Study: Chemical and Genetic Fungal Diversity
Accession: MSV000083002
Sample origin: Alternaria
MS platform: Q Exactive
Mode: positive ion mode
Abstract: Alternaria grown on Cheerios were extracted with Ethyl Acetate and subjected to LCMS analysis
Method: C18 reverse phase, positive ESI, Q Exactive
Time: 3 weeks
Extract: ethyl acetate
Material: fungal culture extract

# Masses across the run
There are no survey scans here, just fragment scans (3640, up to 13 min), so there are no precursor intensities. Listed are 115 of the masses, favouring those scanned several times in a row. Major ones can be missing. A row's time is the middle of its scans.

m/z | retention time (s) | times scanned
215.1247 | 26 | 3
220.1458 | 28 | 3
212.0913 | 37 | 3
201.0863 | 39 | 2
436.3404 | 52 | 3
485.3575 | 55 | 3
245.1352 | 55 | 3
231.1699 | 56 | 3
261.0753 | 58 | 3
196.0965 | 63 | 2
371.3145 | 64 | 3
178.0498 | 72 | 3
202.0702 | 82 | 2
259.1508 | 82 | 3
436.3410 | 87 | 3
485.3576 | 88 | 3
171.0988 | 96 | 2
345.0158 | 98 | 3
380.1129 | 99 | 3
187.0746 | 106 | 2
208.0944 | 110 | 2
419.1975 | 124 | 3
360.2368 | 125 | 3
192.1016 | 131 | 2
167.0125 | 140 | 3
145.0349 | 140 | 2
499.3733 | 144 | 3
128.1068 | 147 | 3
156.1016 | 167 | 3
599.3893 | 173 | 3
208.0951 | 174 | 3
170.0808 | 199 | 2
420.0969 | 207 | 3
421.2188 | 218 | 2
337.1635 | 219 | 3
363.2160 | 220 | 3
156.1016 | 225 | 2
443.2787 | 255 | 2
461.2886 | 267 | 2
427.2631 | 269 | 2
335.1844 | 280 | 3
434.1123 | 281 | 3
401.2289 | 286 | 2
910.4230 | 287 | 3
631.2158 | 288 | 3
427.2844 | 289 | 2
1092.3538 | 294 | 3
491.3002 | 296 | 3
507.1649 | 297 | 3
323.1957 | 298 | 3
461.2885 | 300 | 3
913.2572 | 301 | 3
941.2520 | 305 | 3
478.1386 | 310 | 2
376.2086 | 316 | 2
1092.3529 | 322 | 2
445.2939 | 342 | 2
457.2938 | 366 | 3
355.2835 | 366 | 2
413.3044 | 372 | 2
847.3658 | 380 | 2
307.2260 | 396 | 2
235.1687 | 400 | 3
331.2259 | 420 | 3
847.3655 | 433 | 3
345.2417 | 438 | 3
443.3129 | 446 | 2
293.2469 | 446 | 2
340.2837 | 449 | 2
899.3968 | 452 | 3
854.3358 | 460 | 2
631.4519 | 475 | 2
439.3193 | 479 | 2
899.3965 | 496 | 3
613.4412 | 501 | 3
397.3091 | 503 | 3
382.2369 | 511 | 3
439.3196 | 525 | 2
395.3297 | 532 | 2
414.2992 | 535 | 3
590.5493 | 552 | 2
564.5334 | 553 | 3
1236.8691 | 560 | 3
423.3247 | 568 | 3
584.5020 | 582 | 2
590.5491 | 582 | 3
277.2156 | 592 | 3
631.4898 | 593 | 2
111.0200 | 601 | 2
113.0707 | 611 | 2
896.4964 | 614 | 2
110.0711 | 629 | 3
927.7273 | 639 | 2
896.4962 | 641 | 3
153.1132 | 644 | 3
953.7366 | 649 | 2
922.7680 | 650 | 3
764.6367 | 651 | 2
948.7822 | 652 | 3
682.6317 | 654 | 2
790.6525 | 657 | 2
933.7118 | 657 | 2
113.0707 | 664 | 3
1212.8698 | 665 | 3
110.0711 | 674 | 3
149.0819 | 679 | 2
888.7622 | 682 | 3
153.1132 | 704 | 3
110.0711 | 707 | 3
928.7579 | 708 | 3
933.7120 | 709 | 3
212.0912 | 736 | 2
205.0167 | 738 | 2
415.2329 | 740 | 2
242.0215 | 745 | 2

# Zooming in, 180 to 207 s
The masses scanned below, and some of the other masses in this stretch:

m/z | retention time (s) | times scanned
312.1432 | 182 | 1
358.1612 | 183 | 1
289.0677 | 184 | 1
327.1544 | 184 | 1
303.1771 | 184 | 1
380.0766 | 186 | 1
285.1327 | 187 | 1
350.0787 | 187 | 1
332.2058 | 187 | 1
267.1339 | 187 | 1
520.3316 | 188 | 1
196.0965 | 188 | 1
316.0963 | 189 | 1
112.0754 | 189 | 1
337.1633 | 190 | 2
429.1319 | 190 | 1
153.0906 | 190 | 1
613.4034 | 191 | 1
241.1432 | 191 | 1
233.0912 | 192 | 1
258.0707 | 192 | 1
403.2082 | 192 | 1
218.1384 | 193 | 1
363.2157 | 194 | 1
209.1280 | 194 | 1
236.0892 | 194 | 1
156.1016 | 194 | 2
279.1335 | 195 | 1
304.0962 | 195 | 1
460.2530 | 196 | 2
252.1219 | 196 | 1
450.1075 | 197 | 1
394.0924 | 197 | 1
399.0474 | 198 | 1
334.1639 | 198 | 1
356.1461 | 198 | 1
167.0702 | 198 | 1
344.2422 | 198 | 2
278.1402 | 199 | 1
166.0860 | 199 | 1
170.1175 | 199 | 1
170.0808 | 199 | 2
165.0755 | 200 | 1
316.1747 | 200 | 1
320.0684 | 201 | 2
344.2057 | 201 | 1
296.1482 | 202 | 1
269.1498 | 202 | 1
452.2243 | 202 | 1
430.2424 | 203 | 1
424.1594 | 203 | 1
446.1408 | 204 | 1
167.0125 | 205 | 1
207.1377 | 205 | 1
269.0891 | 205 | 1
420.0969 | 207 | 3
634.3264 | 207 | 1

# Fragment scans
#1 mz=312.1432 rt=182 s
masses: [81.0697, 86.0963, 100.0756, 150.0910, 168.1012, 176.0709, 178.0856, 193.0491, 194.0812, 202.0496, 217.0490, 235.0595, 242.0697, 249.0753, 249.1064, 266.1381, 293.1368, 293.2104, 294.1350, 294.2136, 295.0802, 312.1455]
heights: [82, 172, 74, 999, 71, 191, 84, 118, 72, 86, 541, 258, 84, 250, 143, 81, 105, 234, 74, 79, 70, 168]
Ion formula C15H22NO6+; adduct and structure open.
Peaks: 312.1455 = precursor | 266.1381 = C14H20NO4+ (loss of CH2O2) | 249.0753 = C13H13O5+ | 235.0595 = C12H11O5+ | 217.0490 = C12H9O4+ | 194.0812 = C10H12NO3+ | 193.0491 = C10H9O4+ | 178.0856 = C10H12NO2+ | 176.0709 = C10H10NO2+ | 168.1012 = C9H14NO2+ | 150.0910 = C9H12NO+ | 100.0756 = C5H10NO+ | 86.0963 = C5H12N+ | 81.0697 = C6H9+

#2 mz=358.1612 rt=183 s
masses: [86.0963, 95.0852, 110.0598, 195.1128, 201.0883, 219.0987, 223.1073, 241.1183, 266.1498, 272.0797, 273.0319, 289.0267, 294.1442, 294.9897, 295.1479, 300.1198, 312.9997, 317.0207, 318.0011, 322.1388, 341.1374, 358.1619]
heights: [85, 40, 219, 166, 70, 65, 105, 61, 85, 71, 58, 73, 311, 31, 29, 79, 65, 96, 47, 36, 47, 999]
Ion C18H25NNaO5+, likely [M+Na]+ of C18H25NO5; structure open. A better scan would help confirm this.
Peaks: 358.1619 = precursor | 300.1198 = C15H19NNaO4+ (loss of C3H6O) | 266.1498 = C15H22O4+• | 219.0987 = C11H16NaO3+ | 201.0883 = C11H14NaO2+ | 110.0598 = C6H8NO+ | 95.0852 = C7H11+ | 86.0963 = C5H12N+

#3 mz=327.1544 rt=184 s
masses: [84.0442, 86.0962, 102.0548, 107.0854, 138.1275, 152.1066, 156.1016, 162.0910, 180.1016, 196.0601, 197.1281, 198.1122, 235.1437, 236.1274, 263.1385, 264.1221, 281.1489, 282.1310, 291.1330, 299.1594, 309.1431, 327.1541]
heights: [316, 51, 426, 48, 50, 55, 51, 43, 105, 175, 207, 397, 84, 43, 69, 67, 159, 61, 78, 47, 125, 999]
Ion formula C15H23N2O6+; adduct and structure open.
Peaks: 327.1541 = precursor | 309.1431 = C15H21N2O5+ (loss of H2O) | 299.1594 = C14H23N2O5+ (loss of CO) | 291.1330 = C15H19N2O4+ (loss of 2 H2O) | 281.1489 = C14H21N2O4+ (loss of CH2O2) | 264.1221 = C14H18NO4+ (loss of CH5NO2) | 263.1385 = C14H19N2O3+ (loss of CH2O2 + H2O) | 236.1274 = C13H18NO3+ (loss of C2H5NO3) | 235.1437 = C13H19N2O2+ (loss of C2H4O4) | 198.1122 = C10H16NO3+ | 197.1281 = C10H17N2O2+ | 196.0601 = C9H10NO4+ | 180.1016 = C10H14NO2+ | 162.0910 = C10H12NO+ | 156.1016 = C8H14NO2+ | 152.1066 = C9H14NO+ | 138.1275 = C9H16N+ | 107.0854 = C8H11+ | 102.0548 = C4H8NO2+ | 86.0962 = C5H12N+ | 84.0442 = C4H6NO+

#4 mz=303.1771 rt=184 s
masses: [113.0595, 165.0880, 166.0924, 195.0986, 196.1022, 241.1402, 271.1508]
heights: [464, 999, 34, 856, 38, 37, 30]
Level 3: C11H23N6O4 | [M]+ | COCN(COC)c1nc(N)nc(N(COC)COC)[nH+]1 or isomer.
Peaks: 271.1508 = C10H19N6O3+ (loss of CH4O) | 241.1402 = C9H17N6O2+ (loss of C2H6O2) | 165.0880 = C6H9N6+

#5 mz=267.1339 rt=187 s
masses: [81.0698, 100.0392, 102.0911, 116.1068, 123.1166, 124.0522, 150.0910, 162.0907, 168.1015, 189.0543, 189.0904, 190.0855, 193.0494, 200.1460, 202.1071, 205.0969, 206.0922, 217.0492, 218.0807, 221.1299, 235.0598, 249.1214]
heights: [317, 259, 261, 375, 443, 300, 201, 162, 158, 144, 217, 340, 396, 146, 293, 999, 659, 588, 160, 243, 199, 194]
Best ion formula, uncertain: C13H19N2O4+. A better scan would help confirm this.
Peaks: 218.0807 = C12H12NO3+ | 205.0969 = C11H13N2O2+ (loss of C2H6O2) | 202.1071 = C9H16NO4+ (loss of C4H3N) | 193.0494 = C10H9O4+ (loss of C3H10N2) | 190.0855 = C11H12NO2+ (loss of C2H7NO2) | 189.0904 = C12H13O2+ (loss of CH6N2O2) | 189.0543 = C11H9O3+ | 168.1015 = C9H14NO2+ (loss of C4H5NO2) | 162.0907 = C10H12NO+ | 150.0910 = C9H12NO+ | 124.0522 = C7H8O2+• | 123.1166 = C9H15+ | 116.1068 = C6H14NO+ | 102.0911 = C5H12NO+ | 100.0392 = C4H6NO2+ | 81.0698 = C6H9+

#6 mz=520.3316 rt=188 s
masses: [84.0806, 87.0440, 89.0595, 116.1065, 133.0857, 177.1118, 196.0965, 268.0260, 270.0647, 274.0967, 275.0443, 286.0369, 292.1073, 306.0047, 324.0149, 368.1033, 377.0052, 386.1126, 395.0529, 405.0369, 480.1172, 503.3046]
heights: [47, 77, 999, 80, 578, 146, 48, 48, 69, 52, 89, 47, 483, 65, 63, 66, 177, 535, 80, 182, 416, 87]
[M+NH4]+ of C22H46O12, probably undecaethylene glycol, OCCOCCOCCOCCOCCOCCOCCOCCOCCOCCOCCO. Some main peaks are unassigned, so the spectrum may be mixed.

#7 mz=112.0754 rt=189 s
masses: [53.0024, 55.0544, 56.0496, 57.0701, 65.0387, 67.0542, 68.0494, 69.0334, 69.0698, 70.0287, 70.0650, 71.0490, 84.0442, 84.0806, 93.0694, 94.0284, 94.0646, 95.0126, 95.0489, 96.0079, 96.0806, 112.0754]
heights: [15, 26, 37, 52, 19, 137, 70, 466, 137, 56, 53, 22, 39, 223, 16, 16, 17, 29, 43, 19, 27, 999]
Ion formula C6H10NO+; adduct and structure open.
Peaks: 112.0754 = precursor | 95.0489 = C6H7O+ (loss of NH3) | 84.0806 = C5H10N+ (loss of CO) | 84.0442 = C4H6NO+ (loss of C2H4) | 71.0490 = C4H7O+ (loss of C2H3N) | 70.0650 = C4H8N+ (loss of C2H2O) | 70.0287 = C3H4NO+ (loss of C3H6) | 69.0698 = C5H9+ (loss of HNCO) | 69.0334 = C4H5O+ (loss of C2H5N) | 68.0494 = C4H6N+ (loss of C2H4O) | 67.0542 = C5H7+ (loss of CH3NO) | 65.0387 = C5H5+ (loss of CH5NO) | 57.0701 = C4H9+ (loss of C2HNO) | 56.0496 = C3H6N+ (loss of C3H4O) | 55.0544 = C4H7+ (loss of C2H3NO)

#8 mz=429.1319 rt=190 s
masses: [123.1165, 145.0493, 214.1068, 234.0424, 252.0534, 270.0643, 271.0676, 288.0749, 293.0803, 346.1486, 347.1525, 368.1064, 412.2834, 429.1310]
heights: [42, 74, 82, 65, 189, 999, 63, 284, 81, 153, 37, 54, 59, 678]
Tentative formulas, best first: C18H25N2O8S+, score 0.67. The first would be C18H24N2O8S as [M+H]+. Under C18H25N2O8S+: fragments: 293.0803 C10H17N2O6S+, 288.0749 C8H18NO8S+, 270.0643 C8H16NO7S+, 252.0534 C8H14NO6S+, 234.0424 C8H12NO5S+, 214.1068 C10H16NO4+, 145.0493 C6H9O4+, 123.1165 C9H15+.

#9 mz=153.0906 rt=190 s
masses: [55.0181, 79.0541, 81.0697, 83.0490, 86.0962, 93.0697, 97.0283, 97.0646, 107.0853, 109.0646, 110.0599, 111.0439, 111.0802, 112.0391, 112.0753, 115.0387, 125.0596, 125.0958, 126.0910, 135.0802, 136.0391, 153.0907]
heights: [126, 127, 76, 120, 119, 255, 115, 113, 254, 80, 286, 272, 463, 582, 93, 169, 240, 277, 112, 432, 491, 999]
Losses from the precursor: H2O to 135.0802, CO to 125.0958, C2H2O to 111.0802, C3H6 to 111.0439. By mass alone: 135.0802 C9H11O+, 125.0958 C8H13O+, 125.0596 C7H9O2+, 112.0753 C6H10NO+, 111.0802 C7H11O+, 111.0439 C6H7O2+, 110.0599 C6H8NO+, 109.0646 C7H9O+, 107.0853 C8H11+, 97.0646 C6H9O+, 97.0283 C5H5O2+, 93.0697 C7H9+, 83.0490 C5H7O+, 81.0697 C6H9+, 79.0541 C6H7+, 55.0181 C3H3O+.

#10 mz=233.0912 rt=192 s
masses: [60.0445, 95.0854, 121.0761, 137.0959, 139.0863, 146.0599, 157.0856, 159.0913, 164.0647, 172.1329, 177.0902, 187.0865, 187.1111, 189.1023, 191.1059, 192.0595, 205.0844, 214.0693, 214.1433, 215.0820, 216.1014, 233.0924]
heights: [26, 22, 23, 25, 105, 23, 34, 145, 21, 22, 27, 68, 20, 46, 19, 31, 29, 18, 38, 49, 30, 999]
Ion C12H13N2O3+, likely [M+H]+ of C12H12N2O3; structure open.
Peaks: 233.0924 = precursor | 215.0820 = C12H11N2O2+ (loss of H2O) | 189.1023 = C11H13N2O+ (loss of CO2) | 187.0865 = C11H11N2O+ (loss of CH2O2) | 177.0902 = C11H13O2+ (loss of CN2O) | 159.0913 = C10H11N2+ (loss of C2H2O3) | 146.0599 = C9H8NO+ (loss of C3H5NO2) | 137.0959 = C9H13O+ (loss of C3N2O2) | 121.0761 = C7H9N2+ | 60.0445 = C2H6NO+

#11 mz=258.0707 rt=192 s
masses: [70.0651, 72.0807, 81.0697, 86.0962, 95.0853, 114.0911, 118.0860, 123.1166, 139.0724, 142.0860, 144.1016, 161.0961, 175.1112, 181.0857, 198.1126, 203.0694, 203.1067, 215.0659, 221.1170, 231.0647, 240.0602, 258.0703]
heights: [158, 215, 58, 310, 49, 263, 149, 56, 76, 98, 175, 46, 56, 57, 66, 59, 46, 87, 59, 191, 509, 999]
Losses from the precursor: H2O to 240.0602, HNCO to 215.0659. By mass alone: 72.0807 C4H10N+, 70.0651 C4H8N+. Tentative formulas, best first: C12H17ClNOS+, score 0.31; C9H12N3O6+, score 0.23; C11H17NO2PS+, score 0.09.

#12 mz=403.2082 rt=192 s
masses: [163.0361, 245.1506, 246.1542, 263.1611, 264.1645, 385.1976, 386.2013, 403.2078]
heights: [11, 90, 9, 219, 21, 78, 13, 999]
Ion C21H32NaO6+, likely [M+Na]+ of C21H32O6; structure open.
Peaks: 403.2078 = precursor | 385.1976 = C21H30NaO5+ (loss of H2O) | 263.1611 = C14H24NaO3+ | 245.1506 = C14H22NaO2+ | 163.0361 = C7H8NaO3+

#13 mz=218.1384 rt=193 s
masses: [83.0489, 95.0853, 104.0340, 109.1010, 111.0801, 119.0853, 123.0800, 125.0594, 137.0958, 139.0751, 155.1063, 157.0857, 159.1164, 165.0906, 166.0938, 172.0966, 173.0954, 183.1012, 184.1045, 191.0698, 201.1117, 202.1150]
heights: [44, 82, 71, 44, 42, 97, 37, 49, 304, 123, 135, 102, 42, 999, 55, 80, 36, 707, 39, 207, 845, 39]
Ion formula C10H20NO4+; adduct and structure open.
Peaks: 201.1117 = C10H17O4+ (loss of NH3) | 183.1012 = C10H15O3+ (loss of H2O + NH3) | 172.0966 = C8H14NO3+ (loss of C2H6O) | 165.0906 = C10H13O2+ (loss of 2 H2O + NH3) | 157.0857 = C8H13O3+ (loss of C2H7NO) | 155.1063 = C9H15O2+ (loss of CH5NO2) | 139.0751 = C8H11O2+ | 137.0958 = C9H13O+ | 125.0594 = C7H9O2+ | 119.0853 = C9H11+ | 111.0801 = C7H11O+ | 109.1010 = C8H13+ | 95.0853 = C7H11+ | 83.0489 = C5H7O+

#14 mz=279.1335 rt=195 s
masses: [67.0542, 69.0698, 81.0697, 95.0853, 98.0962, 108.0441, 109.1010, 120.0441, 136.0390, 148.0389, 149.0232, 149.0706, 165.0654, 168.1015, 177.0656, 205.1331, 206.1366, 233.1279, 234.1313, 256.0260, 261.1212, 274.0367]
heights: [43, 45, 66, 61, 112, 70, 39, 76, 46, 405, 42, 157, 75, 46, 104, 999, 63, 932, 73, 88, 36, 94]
Best ion formula, uncertain: C14H19N2O4+.
Peaks: 233.1279 = C13H17N2O2+ (loss of CH2O2) | 205.1331 = C12H17N2O+ (loss of C2H2O3) | 177.0656 = C9H9N2O2+ | 168.1015 = C9H14NO2+ | 165.0654 = C8H9N2O2+ | 149.0706 = C8H9N2O+ | 149.0232 = C8H5O3+ | 148.0389 = C8H6NO2+ | 136.0390 = C7H6NO2+ | 120.0441 = C7H6NO+ | 108.0441 = C6H6NO+ | 98.0962 = C6H12N+ | 95.0853 = C7H11+ | 81.0697 = C6H9+ | 69.0698 = C5H9+ | 67.0542 = C5H7+

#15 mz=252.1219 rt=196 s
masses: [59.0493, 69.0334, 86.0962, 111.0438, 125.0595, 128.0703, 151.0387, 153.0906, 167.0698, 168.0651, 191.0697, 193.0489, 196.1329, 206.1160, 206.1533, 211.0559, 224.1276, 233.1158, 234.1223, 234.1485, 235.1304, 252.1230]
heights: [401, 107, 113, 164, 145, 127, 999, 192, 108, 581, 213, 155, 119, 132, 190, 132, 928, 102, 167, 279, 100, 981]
Losses from the precursor: CO to 224.1276, CH2O2 to 206.1160, C3H9N to 193.0489. Tentative formulas, best first: C13H18NO4+, score 0.73. The first would be C13H17NO4 as [M+H]+. Under C13H18NO4+: fragment formulas: 224.1276 C12H18NO3+, 196.1329 C11H18NO2+, 193.0489 C10H9O4+, 191.0697 C11H11O3+, 168.0651 C8H10NO3+, 167.0698 C9H11O3+, 153.0906 C9H13O2+, 151.0387 C8H7O3+, 128.0703 C6H10NO2+, 125.0595 C7H9O2+, 111.0438 C6H7O2+, 86.0962 C5H12N+, 69.0334 C4H5O+, 59.0493 C3H7O+.

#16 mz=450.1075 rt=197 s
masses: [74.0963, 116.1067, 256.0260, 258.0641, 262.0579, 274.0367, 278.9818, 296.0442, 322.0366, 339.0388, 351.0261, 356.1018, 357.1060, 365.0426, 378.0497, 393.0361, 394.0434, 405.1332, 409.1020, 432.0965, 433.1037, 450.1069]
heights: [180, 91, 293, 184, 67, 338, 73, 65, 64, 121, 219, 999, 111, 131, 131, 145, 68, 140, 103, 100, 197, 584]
Losses from the precursor: H2O to 432.0965. By mass alone: 116.1067 C6H14NO+, 74.0963 C4H12N+.

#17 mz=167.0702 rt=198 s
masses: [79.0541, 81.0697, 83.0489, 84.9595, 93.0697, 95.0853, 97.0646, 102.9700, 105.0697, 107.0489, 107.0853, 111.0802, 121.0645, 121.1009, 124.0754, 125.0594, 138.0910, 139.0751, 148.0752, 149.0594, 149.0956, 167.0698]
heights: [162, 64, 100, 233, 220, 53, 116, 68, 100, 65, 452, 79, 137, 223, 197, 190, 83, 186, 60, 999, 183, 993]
Ion formula C9H11O3+; adduct and structure open.
Peaks: 167.0698 = precursor | 149.0594 = C9H9O2+ (loss of H2O) | 139.0751 = C8H11O2+ (loss of CO) | 125.0594 = C7H9O2+ (loss of C2H2O) | 121.0645 = C8H9O+ (loss of CH2O2) | 111.0802 = C7H11O+ (loss of C2O2) | 107.0489 = C7H7O+ (loss of C2H4O2) | 105.0697 = C8H9+ (loss of CH2O3) | 97.0646 = C6H9O+ (loss of C3H2O2) | 95.0853 = C7H11+ (loss of C2O3) | 93.0697 = C7H9+ (loss of C2H2O3) | 83.0489 = C5H7O+ (loss of C4H4O2) | 81.0697 = C6H9+ (loss of C3H2O3) | 79.0541 = C6H7+ (loss of C3H4O3)

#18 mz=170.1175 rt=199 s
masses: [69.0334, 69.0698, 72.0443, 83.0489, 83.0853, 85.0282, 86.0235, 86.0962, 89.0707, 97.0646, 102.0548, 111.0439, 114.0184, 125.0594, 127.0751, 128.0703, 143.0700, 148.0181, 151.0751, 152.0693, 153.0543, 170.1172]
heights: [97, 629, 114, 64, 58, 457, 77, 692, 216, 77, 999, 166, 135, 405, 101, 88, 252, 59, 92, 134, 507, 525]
Ion formula C9H16NO2+; adduct and structure open.
Peaks: 170.1172 = precursor | 128.0703 = C6H10NO2+ (loss of C3H6) | 127.0751 = C7H11O2+ (loss of C2H5N) | 125.0594 = C7H9O2+ (loss of C2H7N) | 111.0439 = C6H7O2+ (loss of C3H9N) | 102.0548 = C4H8NO2+ (loss of C5H8) | 97.0646 = C6H9O+ (loss of C3H7NO) | 86.0962 = C5H12N+ (loss of C4H4O2) | 86.0235 = C3H4NO2+ (loss of C6H12) | 85.0282 = C4H5O2+ (loss of C5H11N) | 83.0853 = C6H11+ (loss of C3H5NO2) | 83.0489 = C5H7O+ (loss of C4H9NO) | 72.0443 = C3H6NO+ (loss of C6H10O) | 69.0698 = C5H9+ | 69.0334 = C4H5O+

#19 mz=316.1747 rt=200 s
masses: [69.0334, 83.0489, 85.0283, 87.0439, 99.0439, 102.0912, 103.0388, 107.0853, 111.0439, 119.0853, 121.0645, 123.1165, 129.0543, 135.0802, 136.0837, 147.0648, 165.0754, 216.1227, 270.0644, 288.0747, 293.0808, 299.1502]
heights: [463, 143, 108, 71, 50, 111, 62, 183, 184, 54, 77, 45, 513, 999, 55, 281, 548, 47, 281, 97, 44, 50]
Ion C15H26NO6+, likely [M+NH4]+ of C15H22O6; structure open.
Peaks: 216.1227 = C10H18NO4+ | 165.0754 = C6H13O5+ | 147.0648 = C6H11O4+ | 135.0802 = C9H11O+ | 129.0543 = C6H9O3+ | 123.1165 = C9H15+ | 121.0645 = C8H9O+ | 119.0853 = C9H11+ | 111.0439 = C6H7O2+ | 107.0853 = C8H11+ | 103.0388 = C4H7O3+ | 99.0439 = C5H7O2+ | 87.0439 = C4H7O2+ | 85.0283 = C4H5O2+ | 83.0489 = C5H7O+ | 69.0334 = C4H5O+

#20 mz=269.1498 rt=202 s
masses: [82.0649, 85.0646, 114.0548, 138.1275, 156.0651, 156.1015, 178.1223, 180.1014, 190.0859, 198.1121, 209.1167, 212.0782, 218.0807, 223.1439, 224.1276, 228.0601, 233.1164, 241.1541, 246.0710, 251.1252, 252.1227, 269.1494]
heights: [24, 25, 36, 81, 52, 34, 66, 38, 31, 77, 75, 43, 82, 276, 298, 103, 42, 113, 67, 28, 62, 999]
Best ion formula, uncertain: C13H21N2O4+.
Peaks: 269.1494 = precursor | 252.1227 = C13H18NO4+ (loss of NH3) | 241.1541 = C12H21N2O3+ (loss of CO) | 224.1276 = C12H18NO3+ (loss of CH3NO) | 223.1439 = C12H19N2O2+ (loss of CH2O2) | 212.0782 = C9H12N2O4+• | 209.1167 = C12H17O3+ (loss of CH4N2O) | 198.1121 = C10H16NO3+ (loss of C3H5NO) | 190.0859 = C11H12NO2+ | 180.1014 = C10H14NO2+ (loss of C3H7NO2) | 178.1223 = C11H16NO+ (loss of C2H5NO3) | 156.1015 = C8H14NO2+ | 156.0651 = C7H10NO3+ | 138.1275 = C9H16N+ | 114.0548 = C5H8NO2+ | 85.0646 = C5H9O+ | 82.0649 = C5H8N+

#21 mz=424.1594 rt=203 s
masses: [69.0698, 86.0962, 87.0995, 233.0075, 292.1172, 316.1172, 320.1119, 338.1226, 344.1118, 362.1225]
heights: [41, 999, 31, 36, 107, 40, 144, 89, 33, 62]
Ion C20H26NO9+, likely [M+H]+ of C20H25NO9; structure open.
Peaks: 362.1225 = C18H20NO7+ (loss of C2H6O2) | 338.1226 = C16H20NO7+ (loss of C4H6O2) | 320.1119 = C16H18NO6+ | 292.1172 = C15H18NO5+ | 86.0962 = C5H12N+ | 69.0698 = C5H9+

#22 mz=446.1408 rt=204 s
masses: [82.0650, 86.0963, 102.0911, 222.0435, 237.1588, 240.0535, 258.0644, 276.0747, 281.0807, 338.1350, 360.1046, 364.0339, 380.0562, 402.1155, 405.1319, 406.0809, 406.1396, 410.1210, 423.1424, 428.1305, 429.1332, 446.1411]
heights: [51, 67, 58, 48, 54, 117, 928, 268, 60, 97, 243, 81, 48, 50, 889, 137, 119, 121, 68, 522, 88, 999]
Comes out with scan 21, and the two masses fit one molecule, C20H25NO9, as [M+H]+ there and [M+Na]+ here. That would make the ion C20H25NNaO9+.

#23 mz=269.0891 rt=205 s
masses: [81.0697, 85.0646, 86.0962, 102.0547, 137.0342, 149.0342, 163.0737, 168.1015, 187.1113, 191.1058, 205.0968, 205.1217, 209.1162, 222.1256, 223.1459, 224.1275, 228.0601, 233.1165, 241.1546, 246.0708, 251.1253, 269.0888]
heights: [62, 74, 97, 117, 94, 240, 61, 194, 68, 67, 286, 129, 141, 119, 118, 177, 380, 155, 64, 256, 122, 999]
Best ion formula, uncertain: C13H14N2NaO3+. This ion alone may not settle the call.

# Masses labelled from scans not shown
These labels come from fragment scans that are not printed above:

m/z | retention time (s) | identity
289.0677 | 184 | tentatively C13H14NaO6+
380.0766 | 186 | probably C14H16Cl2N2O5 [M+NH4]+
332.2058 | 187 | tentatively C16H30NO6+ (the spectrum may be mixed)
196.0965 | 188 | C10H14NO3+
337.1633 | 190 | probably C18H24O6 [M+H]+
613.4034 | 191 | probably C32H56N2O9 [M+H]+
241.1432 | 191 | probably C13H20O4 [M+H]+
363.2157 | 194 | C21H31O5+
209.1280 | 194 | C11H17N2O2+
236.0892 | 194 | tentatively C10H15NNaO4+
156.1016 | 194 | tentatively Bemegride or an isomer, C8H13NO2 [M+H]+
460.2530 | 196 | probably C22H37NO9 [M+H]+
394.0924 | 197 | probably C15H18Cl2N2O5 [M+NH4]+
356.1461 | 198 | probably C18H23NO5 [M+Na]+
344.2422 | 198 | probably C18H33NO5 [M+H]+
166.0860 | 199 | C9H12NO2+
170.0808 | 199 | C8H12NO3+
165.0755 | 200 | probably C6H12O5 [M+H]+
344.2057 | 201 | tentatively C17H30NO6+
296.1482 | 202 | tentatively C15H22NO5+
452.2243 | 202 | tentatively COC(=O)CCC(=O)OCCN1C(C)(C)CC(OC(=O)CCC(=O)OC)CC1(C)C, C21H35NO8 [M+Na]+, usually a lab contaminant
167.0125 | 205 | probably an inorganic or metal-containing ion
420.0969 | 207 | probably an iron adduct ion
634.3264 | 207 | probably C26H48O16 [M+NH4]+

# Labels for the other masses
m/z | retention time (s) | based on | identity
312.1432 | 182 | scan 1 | C15H22NO6+
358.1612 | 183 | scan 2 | probably C18H25NO5 [M+Na]+
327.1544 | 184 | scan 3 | C15H23N2O6+
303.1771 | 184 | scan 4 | tentatively COCN(COC)c1nc(N)nc(N(COC)COC)[nH+]1 or an isomer, C11H23N6O4 [M]+, usually a lab contaminant
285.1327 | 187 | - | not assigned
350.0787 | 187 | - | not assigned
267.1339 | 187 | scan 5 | tentatively C13H19N2O4+
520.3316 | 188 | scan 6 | likely undecaethylene glycol, C22H46O12 [M+NH4]+ (the spectrum may be mixed), usually a lab contaminant
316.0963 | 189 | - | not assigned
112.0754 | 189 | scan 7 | C6H10NO+
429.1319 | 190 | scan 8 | not assigned
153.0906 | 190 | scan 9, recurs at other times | not assigned (perhaps background, or a peak's tail)
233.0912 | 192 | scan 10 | probably C12H12N2O3 [M+H]+
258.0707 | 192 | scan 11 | not assigned
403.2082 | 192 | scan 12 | probably C21H32O6 [M+Na]+
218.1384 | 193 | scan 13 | C10H20NO4+
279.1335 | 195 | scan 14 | tentatively C14H19N2O4+
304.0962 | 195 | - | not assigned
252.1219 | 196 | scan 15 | not assigned
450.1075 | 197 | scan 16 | not assigned
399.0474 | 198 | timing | probably [M+Na]+ of the molecule that gives 394.0924 (C15H18Cl2N2O5)
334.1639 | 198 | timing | probably [M+H]+ of the molecule that gives 356.1461 (C18H23NO5)
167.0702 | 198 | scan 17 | C9H11O3+
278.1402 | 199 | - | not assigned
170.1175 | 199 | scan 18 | C9H16NO2+
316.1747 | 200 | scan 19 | probably C15H22O6 [M+NH4]+
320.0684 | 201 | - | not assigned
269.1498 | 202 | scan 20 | tentatively C13H21N2O4+
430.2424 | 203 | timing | probably [M+H]+ of the molecule that gives 452.2243 (C21H35NO8), usually a lab contaminant
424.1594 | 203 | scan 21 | probably C20H25NO9 [M+H]+
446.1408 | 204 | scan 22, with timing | probably [M+Na]+ of the molecule that gives 424.1594 (C20H25NO9)
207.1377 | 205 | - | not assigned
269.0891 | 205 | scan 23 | tentatively C13H14N2NaO3+

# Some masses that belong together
- At 197 s, 2 masses probably come from one molecule, C15H18Cl2N2O5: 394.0924 [M+NH4]+ and 399.0474 [M+Na]+.
- At 198 s, 2 masses probably come from one molecule, C18H23NO5: 356.1461 [M+Na]+ and 334.1639 [M+H]+.
- At 202 s, 2 masses probably come from one molecule, tentatively COC(=O)CCC(=O)OCCN1C(C)(C)CC(OC(=O)CCC(=O)OC)CC1(C)C (C21H35NO8), usually a lab contaminant: 452.2243 [M+Na]+ and 430.2424 [M+H]+.
- At 203 s, 2 masses probably come from one molecule, C20H25NO9: 424.1594 [M+H]+ and 446.1408 [M+Na]+.